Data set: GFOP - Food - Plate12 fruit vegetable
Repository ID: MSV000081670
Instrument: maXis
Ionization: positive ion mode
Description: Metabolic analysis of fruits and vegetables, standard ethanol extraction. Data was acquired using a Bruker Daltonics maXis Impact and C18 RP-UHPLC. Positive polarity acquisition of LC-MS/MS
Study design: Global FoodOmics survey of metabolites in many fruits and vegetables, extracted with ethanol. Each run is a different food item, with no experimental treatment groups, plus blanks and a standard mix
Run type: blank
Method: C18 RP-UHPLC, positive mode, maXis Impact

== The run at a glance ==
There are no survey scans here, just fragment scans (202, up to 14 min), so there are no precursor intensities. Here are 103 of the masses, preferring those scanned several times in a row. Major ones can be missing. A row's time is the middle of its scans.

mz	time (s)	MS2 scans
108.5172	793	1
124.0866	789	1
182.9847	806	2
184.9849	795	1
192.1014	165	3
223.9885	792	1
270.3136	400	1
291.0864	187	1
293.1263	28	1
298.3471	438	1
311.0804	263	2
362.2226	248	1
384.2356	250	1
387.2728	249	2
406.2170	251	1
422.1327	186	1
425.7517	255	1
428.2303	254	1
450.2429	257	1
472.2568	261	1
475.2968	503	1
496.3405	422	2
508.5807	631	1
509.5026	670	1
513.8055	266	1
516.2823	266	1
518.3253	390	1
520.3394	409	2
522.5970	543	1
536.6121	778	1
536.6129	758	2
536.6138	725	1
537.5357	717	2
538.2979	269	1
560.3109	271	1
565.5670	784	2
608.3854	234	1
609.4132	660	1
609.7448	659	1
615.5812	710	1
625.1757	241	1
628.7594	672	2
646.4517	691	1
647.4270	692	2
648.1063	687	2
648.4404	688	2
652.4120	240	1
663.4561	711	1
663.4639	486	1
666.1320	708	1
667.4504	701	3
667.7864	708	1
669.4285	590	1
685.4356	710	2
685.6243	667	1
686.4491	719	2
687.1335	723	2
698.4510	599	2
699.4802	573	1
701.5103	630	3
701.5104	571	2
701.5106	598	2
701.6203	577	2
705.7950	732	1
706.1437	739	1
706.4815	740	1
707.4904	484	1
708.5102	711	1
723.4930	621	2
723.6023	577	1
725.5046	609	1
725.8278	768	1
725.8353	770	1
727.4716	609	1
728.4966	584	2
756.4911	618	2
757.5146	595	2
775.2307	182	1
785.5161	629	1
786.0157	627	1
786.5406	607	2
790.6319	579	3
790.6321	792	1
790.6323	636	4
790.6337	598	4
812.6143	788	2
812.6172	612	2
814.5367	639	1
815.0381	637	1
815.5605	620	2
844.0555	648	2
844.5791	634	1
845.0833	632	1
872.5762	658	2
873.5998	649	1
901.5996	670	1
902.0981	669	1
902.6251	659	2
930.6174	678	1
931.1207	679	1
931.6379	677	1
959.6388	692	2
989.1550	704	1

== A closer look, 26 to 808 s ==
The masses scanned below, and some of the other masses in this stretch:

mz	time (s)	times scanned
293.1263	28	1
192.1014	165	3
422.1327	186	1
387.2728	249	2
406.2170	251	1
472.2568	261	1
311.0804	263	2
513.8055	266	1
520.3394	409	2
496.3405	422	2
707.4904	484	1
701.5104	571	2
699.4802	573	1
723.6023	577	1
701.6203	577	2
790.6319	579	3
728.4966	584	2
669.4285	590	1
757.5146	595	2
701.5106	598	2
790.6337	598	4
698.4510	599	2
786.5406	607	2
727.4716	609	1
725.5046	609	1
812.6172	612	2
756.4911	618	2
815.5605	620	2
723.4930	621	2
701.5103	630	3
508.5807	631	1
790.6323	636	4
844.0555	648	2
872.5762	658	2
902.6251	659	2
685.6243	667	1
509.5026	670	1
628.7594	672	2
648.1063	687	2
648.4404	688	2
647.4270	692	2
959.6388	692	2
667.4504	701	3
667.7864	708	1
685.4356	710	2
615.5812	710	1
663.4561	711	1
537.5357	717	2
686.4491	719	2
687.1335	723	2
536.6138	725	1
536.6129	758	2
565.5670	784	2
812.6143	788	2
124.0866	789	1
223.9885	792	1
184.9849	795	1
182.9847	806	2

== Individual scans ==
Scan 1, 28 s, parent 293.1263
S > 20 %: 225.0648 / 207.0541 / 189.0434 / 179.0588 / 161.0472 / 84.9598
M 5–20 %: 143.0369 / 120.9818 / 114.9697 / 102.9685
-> Probably not a sample metabolite as such: calcium adduct ion, CaC11H25O6+. Confidence 0.77.

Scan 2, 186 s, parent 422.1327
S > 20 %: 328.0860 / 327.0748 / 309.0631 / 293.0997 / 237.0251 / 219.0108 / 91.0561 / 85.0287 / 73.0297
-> Ranked ion formulas (unconfirmed): C20H19F3N3O4+, score 0.14. Small ions: 85.0287 C4H5O2+.

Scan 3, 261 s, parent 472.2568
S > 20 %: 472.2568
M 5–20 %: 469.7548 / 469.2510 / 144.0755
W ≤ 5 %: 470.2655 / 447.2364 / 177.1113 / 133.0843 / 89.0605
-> Small ions: 144.0755 C5H10N3O2+, 89.0605 C4H9O2+.

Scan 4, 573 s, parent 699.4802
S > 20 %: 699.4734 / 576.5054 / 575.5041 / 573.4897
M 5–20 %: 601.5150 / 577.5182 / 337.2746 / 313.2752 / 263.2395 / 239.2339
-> No annotation.

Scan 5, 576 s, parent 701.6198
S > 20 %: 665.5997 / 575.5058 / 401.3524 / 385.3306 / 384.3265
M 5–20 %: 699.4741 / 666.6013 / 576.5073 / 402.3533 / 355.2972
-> Tentative composition C44H81N2O4+. Confidence 0.67. Class: Fatty Acyls.
Annotated peaks:
665.5997 = C44H77N2O2+ (loss of 2 H2O)
575.5058 = C37H67O4+
401.3524 = C26H45N2O+
384.3265 = C26H42NO+
355.2972 = C25H39O+
Chance of each structure for C44H80N2O4 [M+H]+:
CCCCCCC(O)CCCCCCCCCCC(=O)NCc1cccc(CNC(=O)CCCCCCCCCCC(O)CCCCCC)c1 (28%)
CCCCCCC(O)CCCCCCCCCCC(=O)NCc1ccc(CNC(=O)CCCCCCCCCCC(O)CCCCCC)cc1 (17%)
CCCCCCCC(O)CCCCCCCCCC(=O)NCc1cccc(CNC(=O)CCCCCCCCCC(O)CCCCCCC)c1 (3%)
none of these (52%)

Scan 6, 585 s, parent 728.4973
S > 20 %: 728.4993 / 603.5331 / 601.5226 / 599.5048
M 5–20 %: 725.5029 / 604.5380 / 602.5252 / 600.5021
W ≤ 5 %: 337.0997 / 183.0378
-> No annotation.

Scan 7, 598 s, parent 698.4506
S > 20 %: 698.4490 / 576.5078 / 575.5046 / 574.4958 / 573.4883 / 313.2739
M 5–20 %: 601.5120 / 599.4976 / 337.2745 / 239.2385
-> No annotation.

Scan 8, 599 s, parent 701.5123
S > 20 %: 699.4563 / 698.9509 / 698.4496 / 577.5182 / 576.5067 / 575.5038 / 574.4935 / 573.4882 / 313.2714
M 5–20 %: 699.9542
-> Composition C39H74O8P+; not identified further. Confidence 0.90.
Annotated peaks:
577.5182 = C37H69O4+
576.5067 = C37H68O4+•
575.5038 = C37H67O4+
574.4935 = C37H66O4+•
573.4882 = C37H65O4+
313.2714 = C19H37O3+

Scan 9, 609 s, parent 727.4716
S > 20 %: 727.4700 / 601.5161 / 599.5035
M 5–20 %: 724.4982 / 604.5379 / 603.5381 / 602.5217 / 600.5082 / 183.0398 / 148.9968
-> No confident match or formula.

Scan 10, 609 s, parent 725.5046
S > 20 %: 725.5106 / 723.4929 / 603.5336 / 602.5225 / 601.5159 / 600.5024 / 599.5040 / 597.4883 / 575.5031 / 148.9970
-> No annotation.

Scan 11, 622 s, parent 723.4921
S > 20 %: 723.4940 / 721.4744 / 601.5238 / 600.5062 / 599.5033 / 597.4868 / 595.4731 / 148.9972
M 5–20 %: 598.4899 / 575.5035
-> Tentative composition C41H72O8P+. The call may need more than this one scan.

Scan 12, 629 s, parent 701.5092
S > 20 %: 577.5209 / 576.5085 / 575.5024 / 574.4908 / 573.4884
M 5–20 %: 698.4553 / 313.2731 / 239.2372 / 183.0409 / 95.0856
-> [M+H]+ of C39H73O8P; a weak lead is CCCCCC=CCC=CCCCCCCCC(=O)OCC(COP(=O)(O)OCC)OC(=O)CCCCCCCCCCCCCCC or something close to it. Confidence 0.52. Class: Glycerophospholipids.
Annotated peaks:
577.5209 = C37H69O4+
575.5024 = C37H67O4+
573.4884 = C37H65O4+
313.2731 = C19H37O3+
239.2372 = C16H31O+
183.0409 = C5H12O5P+
95.0856 = C7H11+

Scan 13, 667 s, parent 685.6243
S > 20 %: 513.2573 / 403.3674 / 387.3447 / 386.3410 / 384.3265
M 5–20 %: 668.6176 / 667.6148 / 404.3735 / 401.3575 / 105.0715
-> Ranked ion formulas (unconfirmed): C44H81N2O3+, score 0.71. Top candidate: [M+H]+ of C44H80N2O3. If C44H81N2O3+: peaks explained: 667.6148 C44H79N2O2+, 403.3674 C26H47N2O+, 386.3410 C26H44NO+, 384.3265 C26H42NO+. Losses from the precursor: H2O to 667.6148.

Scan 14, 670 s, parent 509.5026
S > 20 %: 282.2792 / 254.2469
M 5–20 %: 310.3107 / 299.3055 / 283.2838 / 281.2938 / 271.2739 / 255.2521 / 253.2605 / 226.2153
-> [M+H]+ of C32H64N2O2; a weak lead is N-[2-(tetradecanoylamino)ethyl]hexadecanamide, CCCCCCCCCCCCCCCC(=O)NCCNC(=O)CCCCCCCCCCCCC or something close to it. Confidence 0.50.
Annotated peaks:
310.3107 = C20H40NO+
299.3055 = C18H39N2O+
282.2792 = C18H36NO+
281.2938 = C18H37N2+
271.2739 = C16H35N2O+
254.2469 = C16H32NO+
226.2153 = C14H28NO+

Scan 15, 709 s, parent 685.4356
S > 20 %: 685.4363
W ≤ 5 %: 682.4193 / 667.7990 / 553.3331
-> Composition C42H63NaO4P+; not identified further. This ion alone may not settle the call.

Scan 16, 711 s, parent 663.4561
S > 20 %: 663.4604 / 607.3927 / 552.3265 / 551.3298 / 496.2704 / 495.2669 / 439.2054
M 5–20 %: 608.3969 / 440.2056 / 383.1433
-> [M+H]+, C42H63O4P, CC(C)(C)c1ccc(OP(=O)(Oc2ccc(C(C)(C)C)cc2C(C)(C)C)Oc2ccc(C(C)(C)C)cc2C(C)(C)C)c(C(C)(C)C)c1, Tris(2,4-di-tert-butylphenyl)phosphate [level 2].
Annotated peaks:
607.3927 = C38H56O4P+ (loss of C4H8)
551.3298 = C34H48O4P+
495.2669 = C30H40O4P+

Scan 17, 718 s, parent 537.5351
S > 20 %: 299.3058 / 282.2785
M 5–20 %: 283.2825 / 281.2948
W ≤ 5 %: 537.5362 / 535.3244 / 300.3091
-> [M+H]+ of C34H68N2O2; a weak lead is N-[2-(hexadecanoylamino)ethyl]hexadecanamide, CCCCCCCCCCCCCCCC(=O)NCCNC(=O)CCCCCCCCCCCCCCC or something close to it. Confidence 0.68.
Annotated peaks:
537.5362 = C34H69N2O2+ precursor
299.3058 = C18H39N2O+
282.2785 = C18H36NO+
281.2948 = C18H37N2+

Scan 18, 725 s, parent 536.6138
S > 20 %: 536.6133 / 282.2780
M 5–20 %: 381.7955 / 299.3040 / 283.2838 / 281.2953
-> Tentative composition C37H78N+.

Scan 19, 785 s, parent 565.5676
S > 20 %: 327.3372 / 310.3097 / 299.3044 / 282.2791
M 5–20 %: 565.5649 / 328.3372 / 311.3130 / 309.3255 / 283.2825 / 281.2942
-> Likely N-[2-(hexadecanoylamino)ethyl]octadecanamide, CCCCCCCCCCCCCCCCCC(=O)NCCNC(=O)CCCCCCCCCCCCCCC or a close isomer (C36H72N2O2, [M+H]+). Confidence 0.73. Class: Fatty Acyls.
Annotated peaks:
565.5649 = C36H73N2O2+ precursor
327.3372 = C20H43N2O+
310.3097 = C20H40NO+
309.3255 = C20H41N2+
299.3044 = C18H39N2O+
282.2791 = C18H36NO+
281.2942 = C18H37N2+

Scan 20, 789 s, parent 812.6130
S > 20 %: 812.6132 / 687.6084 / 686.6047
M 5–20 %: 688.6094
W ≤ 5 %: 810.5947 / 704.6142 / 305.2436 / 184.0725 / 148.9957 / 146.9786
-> Likely formula C44H88NO8P ([M+Na]+, ion C44H88NNaO8P+). This ion alone may not settle the call. Confidence 0.72.
Annotated peaks:
812.6132 = C44H88NNaO8P+ precursor
686.6047 = C42H81NNaO4+
305.2436 = C18H34NaO2+

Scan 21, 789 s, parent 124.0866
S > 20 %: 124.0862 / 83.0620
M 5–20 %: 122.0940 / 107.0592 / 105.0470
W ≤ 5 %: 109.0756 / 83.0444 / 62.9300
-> Composition C6H10N3+; not identified further. A better scan would help confirm this.

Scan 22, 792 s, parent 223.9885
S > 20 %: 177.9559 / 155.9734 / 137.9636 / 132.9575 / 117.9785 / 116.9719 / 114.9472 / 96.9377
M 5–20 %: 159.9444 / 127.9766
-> Likely inorganic or metal-containing ion. Confidence 0.80.

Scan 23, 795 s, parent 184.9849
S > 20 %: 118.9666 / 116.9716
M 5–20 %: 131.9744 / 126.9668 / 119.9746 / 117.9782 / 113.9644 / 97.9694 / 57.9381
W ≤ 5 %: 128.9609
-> Likely inorganic or metal-containing ion. Confidence 0.80.

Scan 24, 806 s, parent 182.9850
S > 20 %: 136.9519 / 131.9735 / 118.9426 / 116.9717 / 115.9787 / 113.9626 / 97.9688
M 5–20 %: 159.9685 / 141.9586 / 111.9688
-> Likely inorganic or metal-containing ion. Confidence 0.80.

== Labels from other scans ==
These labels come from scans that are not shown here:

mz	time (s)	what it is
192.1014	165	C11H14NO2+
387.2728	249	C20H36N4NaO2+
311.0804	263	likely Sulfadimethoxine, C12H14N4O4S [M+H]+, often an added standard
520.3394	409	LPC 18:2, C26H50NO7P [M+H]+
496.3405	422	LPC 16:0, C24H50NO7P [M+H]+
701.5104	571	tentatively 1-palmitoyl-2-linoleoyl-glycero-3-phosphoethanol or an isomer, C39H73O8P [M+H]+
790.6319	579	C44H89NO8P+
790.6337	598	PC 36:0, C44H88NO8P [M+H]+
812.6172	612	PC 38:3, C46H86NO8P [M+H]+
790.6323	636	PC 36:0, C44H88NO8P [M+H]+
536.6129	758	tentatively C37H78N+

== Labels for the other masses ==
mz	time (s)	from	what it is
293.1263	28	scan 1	probably a calcium adduct ion
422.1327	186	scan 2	unassigned
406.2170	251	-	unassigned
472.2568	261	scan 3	unassigned
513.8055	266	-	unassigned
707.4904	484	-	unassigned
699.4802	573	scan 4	unassigned
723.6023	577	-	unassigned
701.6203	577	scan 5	tentatively C44H81N2O4+
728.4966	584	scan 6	unassigned
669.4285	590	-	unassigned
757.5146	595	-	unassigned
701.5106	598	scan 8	C39H74O8P+
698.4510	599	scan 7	unassigned
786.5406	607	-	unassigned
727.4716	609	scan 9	unassigned
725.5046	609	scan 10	unassigned
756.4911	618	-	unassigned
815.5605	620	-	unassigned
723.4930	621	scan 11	tentatively C41H72O8P+
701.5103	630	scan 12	tentatively CCCCCC=CCC=CCCCCCCCC(=O)OCC(COP(=O)(O)OCC)OC(=O)CCCCCCCCCCCCCCC or an isomer, C39H73O8P [M+H]+
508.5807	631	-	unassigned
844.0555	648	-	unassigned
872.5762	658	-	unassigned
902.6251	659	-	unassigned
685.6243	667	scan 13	unassigned
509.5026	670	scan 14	tentatively N-[2-(tetradecanoylamino)ethyl]hexadecanamide or an isomer, C32H64N2O2 [M+H]+, usually a lab contaminant
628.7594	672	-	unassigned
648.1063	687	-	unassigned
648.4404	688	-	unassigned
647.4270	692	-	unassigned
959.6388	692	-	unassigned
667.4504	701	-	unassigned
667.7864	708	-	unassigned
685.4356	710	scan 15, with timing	probably [M+Na]+ of the molecule that gives 663.4561 (putatively Tris(2,4-di-tert-butylphenyl)phosphate), usually a lab contaminant
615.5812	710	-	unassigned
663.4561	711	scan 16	putatively Tris(2,4-di-tert-butylphenyl)phosphate, C42H63O4P [M+H]+, usually a lab contaminant
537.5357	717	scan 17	tentatively N-[2-(hexadecanoylamino)ethyl]hexadecanamide or an isomer, C34H68N2O2 [M+H]+, usually a lab contaminant
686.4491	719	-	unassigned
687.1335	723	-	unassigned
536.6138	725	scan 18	tentatively C37H78N+
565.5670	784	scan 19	likely N-[2-(hexadecanoylamino)ethyl]octadecanamide or an isomer, C36H72N2O2 [M+H]+, usually a lab contaminant
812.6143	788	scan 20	probably C44H88NO8P [M+Na]+
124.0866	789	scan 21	probably C6H10N3+
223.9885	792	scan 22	probably an inorganic or metal-containing ion
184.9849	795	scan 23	probably an inorganic or metal-containing ion
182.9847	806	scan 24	probably an inorganic or metal-containing ion

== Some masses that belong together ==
- At 711 s, 2 masses probably come from one molecule, putatively Tris(2,4-di-tert-butylphenyl)phosphate (C42H63O4P), usually a lab contaminant: 663.4561 [M+H]+ and 685.4356 [M+Na]+.